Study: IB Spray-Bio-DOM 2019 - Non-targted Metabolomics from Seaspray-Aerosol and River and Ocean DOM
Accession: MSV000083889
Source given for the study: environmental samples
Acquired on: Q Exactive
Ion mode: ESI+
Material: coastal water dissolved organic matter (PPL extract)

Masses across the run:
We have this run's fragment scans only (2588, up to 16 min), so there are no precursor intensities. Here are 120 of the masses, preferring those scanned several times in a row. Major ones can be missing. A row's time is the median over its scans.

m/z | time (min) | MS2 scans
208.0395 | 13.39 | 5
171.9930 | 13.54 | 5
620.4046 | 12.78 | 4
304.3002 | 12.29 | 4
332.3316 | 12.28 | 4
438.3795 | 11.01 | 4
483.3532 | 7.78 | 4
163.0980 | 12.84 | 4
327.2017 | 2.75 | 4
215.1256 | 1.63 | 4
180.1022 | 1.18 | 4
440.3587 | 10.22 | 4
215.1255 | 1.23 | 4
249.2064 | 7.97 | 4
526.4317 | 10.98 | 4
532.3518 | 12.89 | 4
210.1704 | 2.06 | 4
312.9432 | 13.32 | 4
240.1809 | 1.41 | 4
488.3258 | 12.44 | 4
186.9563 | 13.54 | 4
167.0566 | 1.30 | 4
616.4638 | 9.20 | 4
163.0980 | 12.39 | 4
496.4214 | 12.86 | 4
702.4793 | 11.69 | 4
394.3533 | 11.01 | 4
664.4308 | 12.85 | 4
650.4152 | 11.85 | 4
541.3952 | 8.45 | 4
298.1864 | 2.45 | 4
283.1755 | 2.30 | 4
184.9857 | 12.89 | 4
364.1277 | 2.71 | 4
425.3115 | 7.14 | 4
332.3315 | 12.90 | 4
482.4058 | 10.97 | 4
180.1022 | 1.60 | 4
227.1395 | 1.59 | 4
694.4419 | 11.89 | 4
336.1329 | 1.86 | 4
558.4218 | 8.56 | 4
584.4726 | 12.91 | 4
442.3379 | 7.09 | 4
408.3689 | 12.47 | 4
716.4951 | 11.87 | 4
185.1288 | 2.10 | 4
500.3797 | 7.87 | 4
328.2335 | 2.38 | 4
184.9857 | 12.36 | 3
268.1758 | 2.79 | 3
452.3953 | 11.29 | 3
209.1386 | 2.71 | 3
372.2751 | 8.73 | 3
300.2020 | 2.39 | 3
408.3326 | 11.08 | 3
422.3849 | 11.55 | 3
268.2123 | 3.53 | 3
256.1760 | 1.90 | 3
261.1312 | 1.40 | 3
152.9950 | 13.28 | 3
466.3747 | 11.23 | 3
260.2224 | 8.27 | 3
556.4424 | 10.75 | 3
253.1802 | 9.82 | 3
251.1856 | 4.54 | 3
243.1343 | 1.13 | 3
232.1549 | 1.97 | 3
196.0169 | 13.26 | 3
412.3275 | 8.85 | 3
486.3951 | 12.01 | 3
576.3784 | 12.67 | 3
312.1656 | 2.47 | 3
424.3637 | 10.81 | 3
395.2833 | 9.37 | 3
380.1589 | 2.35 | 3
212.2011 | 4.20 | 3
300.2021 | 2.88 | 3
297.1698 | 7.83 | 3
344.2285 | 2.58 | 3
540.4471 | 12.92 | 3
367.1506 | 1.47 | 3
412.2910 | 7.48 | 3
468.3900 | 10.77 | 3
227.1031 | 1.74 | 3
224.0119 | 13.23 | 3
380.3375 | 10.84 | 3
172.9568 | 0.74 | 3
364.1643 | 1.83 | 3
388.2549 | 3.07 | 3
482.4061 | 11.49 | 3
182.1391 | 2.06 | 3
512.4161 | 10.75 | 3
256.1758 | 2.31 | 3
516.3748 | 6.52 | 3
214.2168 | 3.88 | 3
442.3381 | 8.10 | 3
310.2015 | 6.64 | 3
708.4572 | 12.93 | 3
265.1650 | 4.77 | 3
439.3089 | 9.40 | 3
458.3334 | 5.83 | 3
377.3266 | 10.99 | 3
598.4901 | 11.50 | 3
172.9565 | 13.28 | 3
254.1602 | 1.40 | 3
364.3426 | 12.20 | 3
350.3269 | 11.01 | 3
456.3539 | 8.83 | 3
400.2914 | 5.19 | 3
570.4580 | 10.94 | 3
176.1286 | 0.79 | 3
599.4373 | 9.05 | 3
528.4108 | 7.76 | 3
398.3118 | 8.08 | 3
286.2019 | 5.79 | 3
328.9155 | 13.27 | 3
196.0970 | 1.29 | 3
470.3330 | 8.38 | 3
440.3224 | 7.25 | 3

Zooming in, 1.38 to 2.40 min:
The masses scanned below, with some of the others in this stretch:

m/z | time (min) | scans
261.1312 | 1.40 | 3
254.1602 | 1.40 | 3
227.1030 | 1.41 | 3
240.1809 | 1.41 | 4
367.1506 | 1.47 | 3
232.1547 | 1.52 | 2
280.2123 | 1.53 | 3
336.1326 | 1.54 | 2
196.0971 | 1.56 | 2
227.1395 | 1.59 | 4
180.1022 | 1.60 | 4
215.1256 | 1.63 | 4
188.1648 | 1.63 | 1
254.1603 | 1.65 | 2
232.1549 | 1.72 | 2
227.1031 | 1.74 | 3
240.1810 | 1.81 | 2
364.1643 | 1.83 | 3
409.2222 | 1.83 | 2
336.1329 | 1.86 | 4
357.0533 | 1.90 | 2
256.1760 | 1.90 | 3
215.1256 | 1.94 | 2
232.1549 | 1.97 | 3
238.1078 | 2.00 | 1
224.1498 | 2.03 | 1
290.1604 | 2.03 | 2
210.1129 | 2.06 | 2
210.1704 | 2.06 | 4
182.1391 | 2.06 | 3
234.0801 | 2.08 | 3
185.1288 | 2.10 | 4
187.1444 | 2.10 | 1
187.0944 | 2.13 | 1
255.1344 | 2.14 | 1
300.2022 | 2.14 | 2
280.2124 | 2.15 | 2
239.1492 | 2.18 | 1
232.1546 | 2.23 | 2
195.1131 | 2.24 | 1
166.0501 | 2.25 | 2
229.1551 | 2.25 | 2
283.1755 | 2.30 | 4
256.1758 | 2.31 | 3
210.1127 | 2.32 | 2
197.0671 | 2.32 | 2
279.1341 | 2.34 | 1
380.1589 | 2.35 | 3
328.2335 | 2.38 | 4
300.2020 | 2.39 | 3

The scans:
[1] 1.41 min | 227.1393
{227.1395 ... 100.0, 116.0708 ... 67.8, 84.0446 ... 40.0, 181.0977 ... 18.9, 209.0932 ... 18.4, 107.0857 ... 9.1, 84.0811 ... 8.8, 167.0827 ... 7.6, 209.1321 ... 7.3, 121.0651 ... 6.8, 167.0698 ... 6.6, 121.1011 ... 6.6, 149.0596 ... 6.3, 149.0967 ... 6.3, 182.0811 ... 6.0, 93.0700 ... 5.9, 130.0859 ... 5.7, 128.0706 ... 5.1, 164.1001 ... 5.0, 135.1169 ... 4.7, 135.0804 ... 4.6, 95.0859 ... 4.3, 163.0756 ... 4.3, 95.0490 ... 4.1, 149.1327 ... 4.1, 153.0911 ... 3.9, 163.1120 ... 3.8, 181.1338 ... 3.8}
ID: Ion C11H19N2O3+, likely [M+H]+ of C11H18N2O3; structure open. (p = 0.89).
Fragment ions:
- 84.0446: C4H6NO+
- 84.0811: C5H10N+
- 93.0700: C7H9+
- 95.0490: C6H7O+
- 95.0859: C7H11+
- 107.0857: C8H11+
- 116.0708: C5H10NO2+
- 121.0651: C8H9O+
- 121.1011: C9H13+
- 128.0706: C6H10NO2+ (loss of C5H9NO)
- 130.0859: C6H12NO2+ (loss of C5H7NO)
- 135.0804: C9H11O+ (loss of C2H8N2O2)
- 135.1169: C10H15+ (loss of CH4N2O3)
- 149.0596: C9H9O2+
- 149.0967: C10H13O+ (loss of CH6N2O2)
- 153.0911: C9H13O2+ (loss of C2H6N2O)
- 163.0756: C10H11O2+
- 167.0698: C9H11O3+ (loss of C2H8N2)
- 167.0827: C8H11N2O2+ (loss of C3H8O)
- 181.0977: C9H13N2O2+ (loss of C2H6O)
- 181.1338: C10H17N2O+ (loss of CH2O2)
- 182.0811: C9H12NO3+ (loss of C2H7N)
- 227.1395: precursor

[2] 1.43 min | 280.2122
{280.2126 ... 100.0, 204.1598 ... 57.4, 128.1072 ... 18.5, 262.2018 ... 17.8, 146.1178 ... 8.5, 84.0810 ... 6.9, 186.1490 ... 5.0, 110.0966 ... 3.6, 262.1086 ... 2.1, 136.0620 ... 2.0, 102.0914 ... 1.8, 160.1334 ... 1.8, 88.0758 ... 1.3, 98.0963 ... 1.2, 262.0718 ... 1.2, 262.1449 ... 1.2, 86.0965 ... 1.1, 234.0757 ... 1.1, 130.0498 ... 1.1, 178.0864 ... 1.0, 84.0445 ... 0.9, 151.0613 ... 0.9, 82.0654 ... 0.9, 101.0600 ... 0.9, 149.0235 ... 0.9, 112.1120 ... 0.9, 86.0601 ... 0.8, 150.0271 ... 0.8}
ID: Ion C13H30NO5+, likely [M+H]+ of C13H29NO5; structure open. (p = 0.92).
Fragment ions:
- 84.0810: C5H10N+
- 110.0966: C7H12N+
- 128.1072: C7H14NO+
- 146.1178: C7H16NO2+
- 186.1490: C10H20NO2+
- 204.1598: C10H22NO3+ (loss of C3H8O2)
- 262.2018: C13H28NO4+ (loss of H2O)
- 280.2126: precursor

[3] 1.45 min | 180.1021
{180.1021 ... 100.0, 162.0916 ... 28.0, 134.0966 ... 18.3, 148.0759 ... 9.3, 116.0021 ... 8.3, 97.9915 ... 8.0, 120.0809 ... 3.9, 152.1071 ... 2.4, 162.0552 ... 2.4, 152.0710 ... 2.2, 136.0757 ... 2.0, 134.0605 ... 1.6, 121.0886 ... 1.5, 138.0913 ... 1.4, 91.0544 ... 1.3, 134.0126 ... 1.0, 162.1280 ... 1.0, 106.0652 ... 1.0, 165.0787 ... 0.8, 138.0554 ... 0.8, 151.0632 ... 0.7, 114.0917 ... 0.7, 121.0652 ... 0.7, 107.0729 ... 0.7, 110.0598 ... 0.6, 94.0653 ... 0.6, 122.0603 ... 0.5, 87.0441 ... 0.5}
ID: Ion C10H14NO2+, likely [M+H]+ of C10H13NO2; structure open. (p = 0.94).
Fragment ions:
- 91.0544: C7H7+ (loss of C3H7NO2)
- 120.0809: C8H10N+ (loss of C2H4O2)
- 134.0605: C8H8NO+ (loss of C2H6O)
- 134.0966: C9H12N+ (loss of CH2O2)
- 136.0757: C8H10NO+ (loss of C2H4O)
- 138.0913: C8H12NO+ (loss of C2H2O)
- 148.0759: C9H10NO+ (loss of CH4O)
- 152.0710: C8H10NO2+ (loss of C2H4)
- 152.1071: C9H14NO+ (loss of CO)
- 162.0916: C10H12NO+ (loss of H2O)
- 180.1021: precursor
Possible structures for C10H13NO2 [M+H]+ (probability):
- fusaric acid, CCCCc1ccc(C(=O)O)nc1 (20%)
- 3-(5-ethyl-2-pyridinyl)propanoic acid, CCc1ccc(CCC(=O)O)nc1 (4%)
- something else (76%)

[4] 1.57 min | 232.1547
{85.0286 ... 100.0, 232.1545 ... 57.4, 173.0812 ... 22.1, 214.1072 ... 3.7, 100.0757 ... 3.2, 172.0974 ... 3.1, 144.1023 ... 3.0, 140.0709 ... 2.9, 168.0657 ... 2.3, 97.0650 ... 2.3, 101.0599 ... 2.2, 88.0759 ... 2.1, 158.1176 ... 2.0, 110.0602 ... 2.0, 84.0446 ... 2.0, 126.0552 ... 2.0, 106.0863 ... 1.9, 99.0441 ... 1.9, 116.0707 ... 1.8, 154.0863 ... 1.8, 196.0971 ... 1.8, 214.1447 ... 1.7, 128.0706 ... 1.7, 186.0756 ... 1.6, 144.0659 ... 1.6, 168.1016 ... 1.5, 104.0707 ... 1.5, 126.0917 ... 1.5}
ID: Level 3: CAR 4:0 | C11H21NO4 | [M+H]+.
Fragment ions:
- 85.0286: C4H5O2+
- 173.0812: C8H13O4+ (loss of C3H9N)
- 232.1545: precursor

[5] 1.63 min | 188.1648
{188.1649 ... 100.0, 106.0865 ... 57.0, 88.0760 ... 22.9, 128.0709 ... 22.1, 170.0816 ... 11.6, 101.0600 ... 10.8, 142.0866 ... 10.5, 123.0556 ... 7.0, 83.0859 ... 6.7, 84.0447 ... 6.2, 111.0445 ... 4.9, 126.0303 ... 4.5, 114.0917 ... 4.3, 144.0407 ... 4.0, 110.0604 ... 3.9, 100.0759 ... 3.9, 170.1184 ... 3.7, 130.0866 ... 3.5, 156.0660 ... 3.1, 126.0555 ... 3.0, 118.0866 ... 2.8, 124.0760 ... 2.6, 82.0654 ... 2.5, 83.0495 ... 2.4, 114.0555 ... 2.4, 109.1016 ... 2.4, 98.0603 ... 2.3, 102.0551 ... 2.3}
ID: Tentatively Cyclohexyldiethanolamine, OCCN(CCO)C1CCCCC1 (C10H21NO2, [M+H]+). (p = 0.66). Likely class: Organonitrogen compounds.
Fragment ions:
- 82.0654: C5H8N+
- 83.0495: C5H7O+
- 83.0859: C6H11+
- 84.0447: C4H6NO+
- 88.0760: C4H10NO+
- 98.0603: C5H8NO+
- 100.0759: C5H10NO+ (loss of C5H12O)
- 101.0600: C5H9O2+ (loss of C5H13N)
- 106.0865: C4H12NO2+ (loss of C6H10)
- 109.1016: C8H13+
- 114.0917: C6H12NO+ (loss of C4H10O)
- 118.0866: C5H12NO2+ (loss of C5H10)
- 130.0866: C6H12NO2+ (loss of C4H10)
- 188.1649: precursor
Possible structures for C10H21NO2 [M+H]+ (probability):
- Cyclohexyldiethanolamine, OCCN(CCO)C1CCCCC1 (66%)
- something else (34%)

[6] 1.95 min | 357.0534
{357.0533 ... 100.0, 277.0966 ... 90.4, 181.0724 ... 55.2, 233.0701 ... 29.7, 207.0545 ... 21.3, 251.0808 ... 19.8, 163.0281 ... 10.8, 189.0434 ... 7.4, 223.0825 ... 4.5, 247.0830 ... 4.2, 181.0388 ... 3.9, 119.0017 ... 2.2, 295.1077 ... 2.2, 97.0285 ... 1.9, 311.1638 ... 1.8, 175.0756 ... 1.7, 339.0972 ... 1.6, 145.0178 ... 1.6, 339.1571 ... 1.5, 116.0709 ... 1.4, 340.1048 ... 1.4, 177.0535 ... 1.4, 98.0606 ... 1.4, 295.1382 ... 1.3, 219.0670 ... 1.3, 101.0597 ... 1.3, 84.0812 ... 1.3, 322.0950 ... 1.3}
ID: Precursor loses SO3 to 277.0966. No confident formula. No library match.

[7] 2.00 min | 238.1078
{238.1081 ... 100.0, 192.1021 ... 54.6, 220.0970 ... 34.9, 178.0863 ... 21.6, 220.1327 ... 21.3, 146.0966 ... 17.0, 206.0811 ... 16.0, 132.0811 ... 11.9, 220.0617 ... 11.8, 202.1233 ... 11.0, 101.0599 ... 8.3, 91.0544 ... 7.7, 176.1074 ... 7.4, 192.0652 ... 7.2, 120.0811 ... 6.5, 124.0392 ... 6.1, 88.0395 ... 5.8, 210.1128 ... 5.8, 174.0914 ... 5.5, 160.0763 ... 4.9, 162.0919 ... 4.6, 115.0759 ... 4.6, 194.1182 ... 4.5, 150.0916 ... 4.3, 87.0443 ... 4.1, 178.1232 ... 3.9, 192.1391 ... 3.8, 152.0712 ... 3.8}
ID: Ion C12H16NO4+, likely [M+H]+ of C12H15NO4; structure open. (p = 0.94). Likely class: Carboxylic acids and derivatives.
Fragment ions:
- 87.0443: C4H7O2+
- 88.0395: C3H6NO2+
- 91.0544: C7H7+
- 101.0599: C5H9O2+
- 115.0759: C6H11O2+
- 120.0811: C8H10N+
- 124.0392: C6H6NO2+
- 132.0811: C9H10N+
- 146.0966: C10H12N+ (loss of C2H4O4)
- 150.0916: C9H12NO+ (loss of C3H4O3)
- 152.0712: C8H10NO2+ (loss of C4H6O2)
- 160.0763: C10H10NO+ (loss of C2H6O3)
- 162.0919: C10H12NO+ (loss of C2H4O3)
- 174.0914: C11H12NO+ (loss of CH2O2 + H2O)
- 176.1074: C11H14NO+ (loss of CH2O3)
- 178.0863: C10H12NO2+ (loss of C2H4O2)
- 192.0652: C10H10NO3+ (loss of C2H6O)
- 192.1021: C11H14NO2+ (loss of CH2O2)
- 194.1182: C11H16NO2+ (loss of CO2)
- 206.0811: C11H12NO3+ (loss of CH4O)
- 210.1128: C11H16NO3+ (loss of CO)
- 220.0970: C12H14NO3+ (loss of H2O)
- 238.1081: precursor

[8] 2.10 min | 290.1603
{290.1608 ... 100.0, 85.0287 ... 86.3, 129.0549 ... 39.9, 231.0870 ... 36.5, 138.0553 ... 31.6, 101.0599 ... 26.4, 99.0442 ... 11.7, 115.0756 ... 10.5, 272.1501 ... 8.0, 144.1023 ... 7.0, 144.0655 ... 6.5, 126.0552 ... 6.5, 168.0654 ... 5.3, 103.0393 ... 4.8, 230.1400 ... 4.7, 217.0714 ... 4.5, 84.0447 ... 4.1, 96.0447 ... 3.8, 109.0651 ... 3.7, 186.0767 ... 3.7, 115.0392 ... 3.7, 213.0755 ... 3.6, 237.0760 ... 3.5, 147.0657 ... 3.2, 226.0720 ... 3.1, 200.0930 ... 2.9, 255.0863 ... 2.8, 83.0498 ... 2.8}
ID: Level 3: CAR 6:1;O2 | C13H23NO6 | [M+H]+.
Fragment ions:
- 84.0447: C4H6NO+
- 85.0287: C4H5O2+
- 96.0447: C5H6NO+
- 99.0442: C5H7O2+
- 101.0599: C5H9O2+
- 103.0393: C4H7O3+
- 109.0651: C7H9O+
- 115.0392: C5H7O3+
- 115.0756: C6H11O2+
- 126.0552: C6H8NO2+
- 129.0549: C6H9O3+
- 138.0553: C7H8NO2+
- 144.0655: C6H10NO3+
- 144.1023: C7H14NO2+
- 186.0767: C8H12NO4+
- 213.0755: C10H13O5+
- 217.0714: C9H13O6+ (loss of C4H11N)
- 230.1400: C11H20NO4+ (loss of C2H4O2)
- 231.0870: C10H15O6+ (loss of C3H9N)
- 272.1501: C13H22NO5+ (loss of H2O)
- 290.1608: precursor

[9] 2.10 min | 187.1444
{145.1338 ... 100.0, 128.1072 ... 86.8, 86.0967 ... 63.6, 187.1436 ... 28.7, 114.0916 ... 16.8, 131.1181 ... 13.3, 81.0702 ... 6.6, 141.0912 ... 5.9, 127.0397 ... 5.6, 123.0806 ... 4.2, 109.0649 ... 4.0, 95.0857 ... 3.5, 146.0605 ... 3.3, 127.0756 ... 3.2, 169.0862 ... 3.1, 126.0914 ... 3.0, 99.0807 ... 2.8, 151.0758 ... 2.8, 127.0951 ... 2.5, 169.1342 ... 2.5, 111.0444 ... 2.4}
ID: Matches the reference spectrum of N-(5-acetamidopentyl)acetamide. Formula C9H18N2O2, ion [M+H]+, structure CC(=O)NCCCCCNC(C)=O.
Fragment ions:
- 86.0967: C5H12N+
- 114.0916: C6H12NO+ from *CCCCNC(C)=O
- 126.0914: C7H12NO+ (loss of C2H7NO)
- 128.1072: C7H14NO+ from *CCCCCNC(C)=O
- 131.1181: C6H15N2O+ (loss of C3H4O)
- 145.1338: C7H17N2O+ (loss of C2H2O)
- 169.1342: C9H17N2O+ (loss of H2O)
- 187.1436: precursor

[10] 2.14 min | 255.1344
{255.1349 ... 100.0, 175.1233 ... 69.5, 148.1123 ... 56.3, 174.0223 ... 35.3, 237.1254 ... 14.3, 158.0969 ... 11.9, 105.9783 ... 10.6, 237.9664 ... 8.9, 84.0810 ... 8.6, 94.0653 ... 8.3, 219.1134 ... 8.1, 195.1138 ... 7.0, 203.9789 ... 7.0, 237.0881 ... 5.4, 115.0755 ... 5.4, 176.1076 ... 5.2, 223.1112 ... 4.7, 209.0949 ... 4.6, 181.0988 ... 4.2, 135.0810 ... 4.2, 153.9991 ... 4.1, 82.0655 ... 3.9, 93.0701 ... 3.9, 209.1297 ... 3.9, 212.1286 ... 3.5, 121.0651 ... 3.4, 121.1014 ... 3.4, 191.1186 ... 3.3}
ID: [M+H]+ of C12H18N2O4, probably pyrraline, NC(CCCCn1c(C=O)ccc1CO)C(=O)O. (p = 0.79).
Fragment ions:
- 82.0655: C5H8N+
- 84.0810: C5H10N+
- 93.0701: C7H9+
- 94.0653: C6H8N+
- 115.0755: C6H11O2+
- 121.0651: C8H9O+
- 121.1014: C9H13+
- 135.0810: C9H11O+
- 148.1123: C10H14N+
- 158.0969: C11H12N+
- 175.1233: C11H15N2+ (loss of CH4O4)
- 176.1076: C11H14NO+ (loss of CH5NO3)
- 191.1186: C11H15N2O+ (loss of CH2O2 + H2O)
- 195.1138: C10H15N2O2+ (loss of C2H4O2)
- 209.1297: C11H17N2O2+ (loss of CH2O2)
- 212.1286: C11H18NO3+ (loss of HNCO)
- 219.1134: C12H15N2O2+ (loss of 2 H2O)
- 255.1349: precursor
Possible structures for C12H18N2O4 [M+H]+ (probability):
- pyrraline, NC(CCCCn1c(C=O)ccc1CO)C(=O)O (79%)
- something else (21%)

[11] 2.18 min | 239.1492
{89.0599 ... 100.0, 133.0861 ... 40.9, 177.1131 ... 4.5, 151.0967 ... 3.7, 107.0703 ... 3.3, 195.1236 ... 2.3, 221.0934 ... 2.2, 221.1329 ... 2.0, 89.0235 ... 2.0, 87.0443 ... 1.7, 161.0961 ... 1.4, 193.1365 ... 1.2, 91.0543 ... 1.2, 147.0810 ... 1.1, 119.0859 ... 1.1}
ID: Ion formula C10H23O6+; adduct and structure open. (p = 1.00). Likely class: Organooxygen compounds. May be an in-source fragment.
Fragment ions:
- 89.0599: C4H9O2+
- 133.0861: C6H13O3+
- 177.1131: C8H17O4+ (loss of C2H6O2)

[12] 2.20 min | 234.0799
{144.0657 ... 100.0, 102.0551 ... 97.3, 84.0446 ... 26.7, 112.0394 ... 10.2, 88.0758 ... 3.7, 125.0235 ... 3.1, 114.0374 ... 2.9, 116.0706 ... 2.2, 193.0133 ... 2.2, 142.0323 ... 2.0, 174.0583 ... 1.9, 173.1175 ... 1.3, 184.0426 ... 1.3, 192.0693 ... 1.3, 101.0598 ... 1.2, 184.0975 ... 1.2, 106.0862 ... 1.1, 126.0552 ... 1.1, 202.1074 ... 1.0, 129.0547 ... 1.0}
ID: Ion formula C9H16NO4S+; adduct and structure open. (p = 0.98). Likely class: Carboxylic acids and derivatives.
Fragment ions:
- 84.0446: C4H6NO+
- 102.0551: C4H8NO2+
- 112.0394: C5H6NO2+
- 144.0657: C6H10NO3+ (loss of C3H6OS)

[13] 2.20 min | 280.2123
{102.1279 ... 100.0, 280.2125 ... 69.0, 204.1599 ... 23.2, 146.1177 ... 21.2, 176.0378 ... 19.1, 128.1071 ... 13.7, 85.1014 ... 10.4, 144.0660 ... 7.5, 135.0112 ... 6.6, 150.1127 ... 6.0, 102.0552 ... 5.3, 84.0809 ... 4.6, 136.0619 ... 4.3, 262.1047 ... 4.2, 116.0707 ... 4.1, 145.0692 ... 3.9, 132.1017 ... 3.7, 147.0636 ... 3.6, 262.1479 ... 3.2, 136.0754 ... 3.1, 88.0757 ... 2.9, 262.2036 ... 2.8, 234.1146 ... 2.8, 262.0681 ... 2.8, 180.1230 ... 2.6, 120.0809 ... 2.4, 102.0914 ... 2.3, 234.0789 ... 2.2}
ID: Ion C13H30NO5+, likely [M+H]+ of C13H29NO5; structure open. (p = 0.77).
Fragment ions:
- 84.0809: C5H10N+
- 85.1014: C6H13+
- 102.0552: C4H8NO2+
- 102.1279: C6H16N+
- 116.0707: C5H10NO2+
- 128.1071: C7H14NO+
- 144.0660: C6H10NO3+
- 146.1177: C7H16NO2+
- 150.1127: C6H16NO3+
- 204.1599: C10H22NO3+ (loss of C3H8O2)
- 280.2125: precursor

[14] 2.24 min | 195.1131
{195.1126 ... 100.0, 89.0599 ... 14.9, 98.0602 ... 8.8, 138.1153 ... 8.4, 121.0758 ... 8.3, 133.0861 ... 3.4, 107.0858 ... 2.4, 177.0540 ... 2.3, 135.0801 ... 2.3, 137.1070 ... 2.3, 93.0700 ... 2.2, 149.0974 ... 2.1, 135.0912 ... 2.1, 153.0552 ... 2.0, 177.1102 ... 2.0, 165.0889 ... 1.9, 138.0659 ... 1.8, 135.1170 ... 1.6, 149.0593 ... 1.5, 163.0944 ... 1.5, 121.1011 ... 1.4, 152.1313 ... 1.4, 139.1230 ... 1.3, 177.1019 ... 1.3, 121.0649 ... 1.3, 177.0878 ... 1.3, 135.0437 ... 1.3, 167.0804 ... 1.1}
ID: Ion formula C10H15N2O2+; adduct and structure open. (p = 0.99).
Fragment ions:
- 93.0700: C7H9+
- 98.0602: C5H8NO+ (loss of C5H7NO)
- 107.0858: C8H11+ (loss of C2H4N2O2)
- 121.0649: C8H9O+ (loss of C2H6N2O)
- 121.0758: C7H9N2+ (loss of C3H6O2)
- 121.1011: C9H13+ (loss of CH2N2O2)
- 135.0437: C8H7O2+ (loss of C2H8N2)
- 135.0801: C9H11O+ (loss of CH4N2O)
- 135.0912: C8H11N2+ (loss of C2H4O2)
- 137.1070: C8H13N2+ (loss of C2H2O2)
- 139.1230: C8H15N2+ (loss of C2O2)
- 149.0593: C9H9O2+ (loss of CH6N2)
- 177.1019: C10H13N2O+ (loss of H2O)
- 195.1126: precursor

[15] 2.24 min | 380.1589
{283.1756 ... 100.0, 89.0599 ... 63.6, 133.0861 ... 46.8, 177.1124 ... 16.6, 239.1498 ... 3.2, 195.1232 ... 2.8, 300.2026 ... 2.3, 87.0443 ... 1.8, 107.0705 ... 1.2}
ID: Tentatively O=S(=O)(O)OCCOCCOCCOCCOCCOCCO (C12H26O10S, [M+NH4]+). (p = 0.63). Likely class: Organic sulfuric acids and derivatives.
Fragment ions:
- 89.0599: C4H9O2+
- 133.0861: C6H13O3+
- 177.1124: C8H17O4+
- 283.1756: C12H27O7+ (loss of H3NO3S)
Possible structures for C12H26O10S [M+NH4]+ (probability):
- O=S(=O)(O)OCCOCCOCCOCCOCCOCCO (63%)
- something else (37%)

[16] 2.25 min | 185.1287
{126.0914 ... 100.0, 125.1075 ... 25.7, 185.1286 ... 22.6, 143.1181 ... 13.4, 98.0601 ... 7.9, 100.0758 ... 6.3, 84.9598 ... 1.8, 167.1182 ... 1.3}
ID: Ion formula C9H17N2O2+; adduct and structure open. (p = 1.00). Likely class: Pyrrolidines.
Fragment ions:
- 98.0601: C5H8NO+ (loss of C4H9NO)
- 100.0758: C5H10NO+ (loss of C4H7NO)
- 125.1075: C7H13N2+ (loss of C2H4O2)
- 126.0914: C7H12NO+ (loss of C2H5NO)
- 143.1181: C7H15N2O+ (loss of C2H2O)
- 185.1286: precursor

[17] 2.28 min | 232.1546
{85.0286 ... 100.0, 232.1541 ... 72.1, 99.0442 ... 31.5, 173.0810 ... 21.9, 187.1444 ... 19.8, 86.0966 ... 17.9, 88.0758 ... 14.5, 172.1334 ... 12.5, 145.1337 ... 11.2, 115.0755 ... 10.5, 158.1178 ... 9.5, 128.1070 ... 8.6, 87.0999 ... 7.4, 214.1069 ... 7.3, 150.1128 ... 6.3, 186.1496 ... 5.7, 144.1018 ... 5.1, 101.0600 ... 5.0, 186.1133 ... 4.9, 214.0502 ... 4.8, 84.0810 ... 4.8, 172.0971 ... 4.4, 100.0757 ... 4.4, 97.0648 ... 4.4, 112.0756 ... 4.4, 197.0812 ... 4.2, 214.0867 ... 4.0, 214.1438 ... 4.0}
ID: Level 3: CAR 4:0 | C11H21NO4 | [M+H]+. Branching and the place of the chain on the backbone are not determined.
Fragment ions:
- 84.0810: C5H10N+
- 85.0286: C4H5O2+
- 86.0966: C5H12N+
- 88.0758: C4H10NO+
- 97.0648: C6H9O+
- 99.0442: C5H7O2+
- 100.0757: C5H10NO+
- 101.0600: C5H9O2+
- 112.0756: C6H10NO+
- 115.0755: C6H11O2+
- 128.1070: C7H14NO+
- 144.1018: C7H14NO2+ (loss of C4H8O2)
- 150.1128: C6H16NO3+ (loss of C5H6O)
- 158.1178: C8H16NO2+ (loss of C3H6O2)
- 172.0971: C8H14NO3+ (loss of C3H8O)
- 172.1334: C9H18NO2+ (loss of C2H4O2)
- 173.0810: C8H13O4+ (loss of C3H9N)
- 186.1133: C9H16NO3+ (loss of C2H6O)
- 186.1496: C10H20NO2+ (loss of CH2O2)
- 214.1438: C11H20NO3+ (loss of H2O)
- 232.1541: precursor

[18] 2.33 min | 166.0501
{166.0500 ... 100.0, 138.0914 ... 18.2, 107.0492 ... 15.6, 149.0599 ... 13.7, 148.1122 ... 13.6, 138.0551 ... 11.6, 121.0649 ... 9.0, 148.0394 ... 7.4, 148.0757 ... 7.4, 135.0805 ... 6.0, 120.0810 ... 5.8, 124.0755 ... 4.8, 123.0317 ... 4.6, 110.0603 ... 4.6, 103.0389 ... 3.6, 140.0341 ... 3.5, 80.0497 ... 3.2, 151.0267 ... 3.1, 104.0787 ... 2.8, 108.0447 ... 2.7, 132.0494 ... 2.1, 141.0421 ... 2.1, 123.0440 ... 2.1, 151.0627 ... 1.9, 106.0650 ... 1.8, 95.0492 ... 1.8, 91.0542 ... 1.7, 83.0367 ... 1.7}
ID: Tentative composition C8H8NO3+.

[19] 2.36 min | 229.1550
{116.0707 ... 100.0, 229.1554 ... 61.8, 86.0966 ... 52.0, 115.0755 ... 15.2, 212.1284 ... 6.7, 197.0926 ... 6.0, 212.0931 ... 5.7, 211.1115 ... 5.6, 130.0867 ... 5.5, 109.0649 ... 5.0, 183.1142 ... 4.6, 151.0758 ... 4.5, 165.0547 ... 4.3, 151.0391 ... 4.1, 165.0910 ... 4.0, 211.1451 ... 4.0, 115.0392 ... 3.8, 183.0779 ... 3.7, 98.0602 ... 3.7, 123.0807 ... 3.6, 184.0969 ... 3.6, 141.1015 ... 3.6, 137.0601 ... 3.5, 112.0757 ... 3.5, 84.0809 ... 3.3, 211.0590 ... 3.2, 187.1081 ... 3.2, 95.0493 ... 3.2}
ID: Ion C11H21N2O3+, likely [M+H]+ of C11H20N2O3; structure open. (p = 0.98). Likely class: Carboxylic acids and derivatives.
Fragment ions:
- 86.0966: C5H12N+
- 109.0649: C7H9O+
- 115.0755: C6H11O2+
- 116.0707: C5H10NO2+
- 130.0867: C6H12NO2+ (loss of C5H9NO)
- 151.0758: C9H11O2+
- 165.0910: C10H13O2+
- 212.1284: C11H18NO3+ (loss of NH3)
- 229.1554: precursor
Possible structures for C11H20N2O3 [M+H]+ (probability):
- Leucylproline, CC(C)CC(N)C(=O)N1CCCC1C(=O)O (7%)
- H-Ile-Pro-OH, CCC(C)C(N)C(=O)N1CCCC1C(=O)O (4%)
- something else (89%)

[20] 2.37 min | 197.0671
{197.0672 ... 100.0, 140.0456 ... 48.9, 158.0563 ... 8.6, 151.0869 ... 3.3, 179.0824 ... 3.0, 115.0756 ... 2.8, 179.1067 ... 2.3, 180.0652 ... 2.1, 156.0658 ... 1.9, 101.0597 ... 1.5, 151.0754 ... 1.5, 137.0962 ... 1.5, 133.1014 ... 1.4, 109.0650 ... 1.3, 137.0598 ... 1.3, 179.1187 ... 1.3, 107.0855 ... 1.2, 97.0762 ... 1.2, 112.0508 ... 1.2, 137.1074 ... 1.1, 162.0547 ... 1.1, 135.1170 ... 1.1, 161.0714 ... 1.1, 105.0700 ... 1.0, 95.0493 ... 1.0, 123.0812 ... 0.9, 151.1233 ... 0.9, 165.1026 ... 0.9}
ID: Ion C7H9N4O3+, likely [M+H]+ of C7H8N4O3; structure open. (p = 0.98).
Fragment ions:
- 140.0456: C5H6N3O2+ (loss of C2H3NO)
- 158.0563: C5H8N3O3+ (loss of C2HN)
- 197.0672: precursor
Possible structures for C7H8N4O3 [M+H]+ (probability):
- 1,7-dimethyluric acid, Cn1c(=O)[nH]c2[nH]c(=O)n(C)c2c1=O (16%)
- something else (84%)

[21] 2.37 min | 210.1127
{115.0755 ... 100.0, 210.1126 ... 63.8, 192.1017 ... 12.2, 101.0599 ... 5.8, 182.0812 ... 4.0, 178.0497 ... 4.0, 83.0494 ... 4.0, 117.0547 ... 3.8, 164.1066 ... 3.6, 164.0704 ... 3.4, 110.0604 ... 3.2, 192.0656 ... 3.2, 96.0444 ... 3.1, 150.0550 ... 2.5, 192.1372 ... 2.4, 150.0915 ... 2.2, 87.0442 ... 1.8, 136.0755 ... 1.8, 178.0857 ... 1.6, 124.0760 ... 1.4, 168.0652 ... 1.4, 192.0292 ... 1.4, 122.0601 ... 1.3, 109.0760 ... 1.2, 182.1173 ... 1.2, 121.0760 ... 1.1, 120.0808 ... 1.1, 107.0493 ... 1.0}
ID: Ion formula C11H16NO3+; adduct and structure open. (p = 1.00).
Fragment ions:
- 101.0599: C5H9O2+
- 115.0755: C6H11O2+ (loss of C5H5NO)
- 182.0812: C9H12NO3+ (loss of C2H4)
- 192.1017: C11H14NO2+ (loss of H2O)
- 210.1126: precursor

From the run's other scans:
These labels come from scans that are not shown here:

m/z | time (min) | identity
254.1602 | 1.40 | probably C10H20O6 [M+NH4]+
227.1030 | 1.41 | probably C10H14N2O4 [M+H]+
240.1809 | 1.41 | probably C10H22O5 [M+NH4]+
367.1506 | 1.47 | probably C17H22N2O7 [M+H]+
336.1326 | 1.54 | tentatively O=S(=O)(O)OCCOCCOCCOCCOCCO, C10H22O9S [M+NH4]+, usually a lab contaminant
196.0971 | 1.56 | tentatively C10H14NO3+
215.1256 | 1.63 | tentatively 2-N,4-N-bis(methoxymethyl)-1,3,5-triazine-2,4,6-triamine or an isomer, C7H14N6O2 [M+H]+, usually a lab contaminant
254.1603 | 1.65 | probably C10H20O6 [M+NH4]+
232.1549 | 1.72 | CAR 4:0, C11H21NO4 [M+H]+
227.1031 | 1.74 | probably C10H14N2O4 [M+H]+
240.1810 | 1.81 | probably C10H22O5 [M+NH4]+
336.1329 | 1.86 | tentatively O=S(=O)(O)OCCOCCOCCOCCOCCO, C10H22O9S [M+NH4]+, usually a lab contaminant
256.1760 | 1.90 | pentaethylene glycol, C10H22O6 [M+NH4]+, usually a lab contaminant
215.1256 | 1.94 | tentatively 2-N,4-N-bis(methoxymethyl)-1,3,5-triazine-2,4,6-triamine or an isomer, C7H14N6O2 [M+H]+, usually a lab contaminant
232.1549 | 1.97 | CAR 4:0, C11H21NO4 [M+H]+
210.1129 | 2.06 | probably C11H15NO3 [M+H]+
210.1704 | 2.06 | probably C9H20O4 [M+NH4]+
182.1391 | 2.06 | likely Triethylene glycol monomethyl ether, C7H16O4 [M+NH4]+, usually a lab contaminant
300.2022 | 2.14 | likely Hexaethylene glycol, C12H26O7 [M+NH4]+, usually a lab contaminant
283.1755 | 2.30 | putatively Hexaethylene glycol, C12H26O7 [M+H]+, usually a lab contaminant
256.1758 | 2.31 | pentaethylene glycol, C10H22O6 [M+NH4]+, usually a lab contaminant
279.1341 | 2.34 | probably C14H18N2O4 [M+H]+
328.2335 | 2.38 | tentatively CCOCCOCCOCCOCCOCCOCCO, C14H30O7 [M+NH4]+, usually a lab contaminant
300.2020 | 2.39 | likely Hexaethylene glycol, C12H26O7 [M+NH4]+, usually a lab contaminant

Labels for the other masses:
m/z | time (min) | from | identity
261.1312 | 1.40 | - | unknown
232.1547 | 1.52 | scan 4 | CAR 4:0, C11H21NO4 [M+H]+
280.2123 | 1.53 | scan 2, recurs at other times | probably C13H29NO5 [M+H]+ (perhaps background, or a peak's tail)
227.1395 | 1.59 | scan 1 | probably C11H18N2O3 [M+H]+
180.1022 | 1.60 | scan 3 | probably C10H13NO2 [M+H]+
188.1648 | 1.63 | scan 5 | tentatively Cyclohexyldiethanolamine, C10H21NO2 [M+H]+, usually a lab contaminant
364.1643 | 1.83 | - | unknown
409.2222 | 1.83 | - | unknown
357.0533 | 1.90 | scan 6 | unknown
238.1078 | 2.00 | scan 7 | probably C12H15NO4 [M+H]+
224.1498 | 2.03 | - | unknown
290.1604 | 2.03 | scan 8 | CAR 6:1;O2, C13H23NO6 [M+H]+
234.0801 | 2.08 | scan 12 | C9H16NO4S+
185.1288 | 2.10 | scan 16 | C9H17N2O2+
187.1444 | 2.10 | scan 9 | putatively N-(5-acetamidopentyl)acetamide, C9H18N2O2 [M+H]+
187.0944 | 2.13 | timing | probably [M+Na]+ of the molecule that gives 182.1391 (likely Triethylene glycol monomethyl ether), usually a lab contaminant
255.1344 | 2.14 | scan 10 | likely pyrraline, C12H18N2O4 [M+H]+
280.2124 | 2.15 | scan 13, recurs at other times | probably C13H29NO5 [M+H]+ (perhaps background, or a peak's tail)
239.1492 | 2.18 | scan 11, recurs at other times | C10H23O6+ (perhaps background, or a peak's tail)
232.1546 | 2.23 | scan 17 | CAR 4:0, C11H21NO4 [M+H]+
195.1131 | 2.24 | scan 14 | C10H15N2O2+
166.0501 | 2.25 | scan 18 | tentatively C8H8NO3+
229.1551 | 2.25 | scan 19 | probably C11H20N2O3 [M+H]+
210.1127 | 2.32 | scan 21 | C11H16NO3+
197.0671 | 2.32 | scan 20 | probably C7H8N4O3 [M+H]+
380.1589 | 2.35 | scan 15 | tentatively O=S(=O)(O)OCCOCCOCCOCCOCCOCCO, C12H26O10S [M+NH4]+, usually a lab contaminant

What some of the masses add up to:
- At 2.06 min, 2 masses probably come from one molecule, likely Triethylene glycol monomethyl ether (C7H16O4), usually a lab contaminant: 182.1391 [M+NH4]+ and 187.0944 [M+Na]+.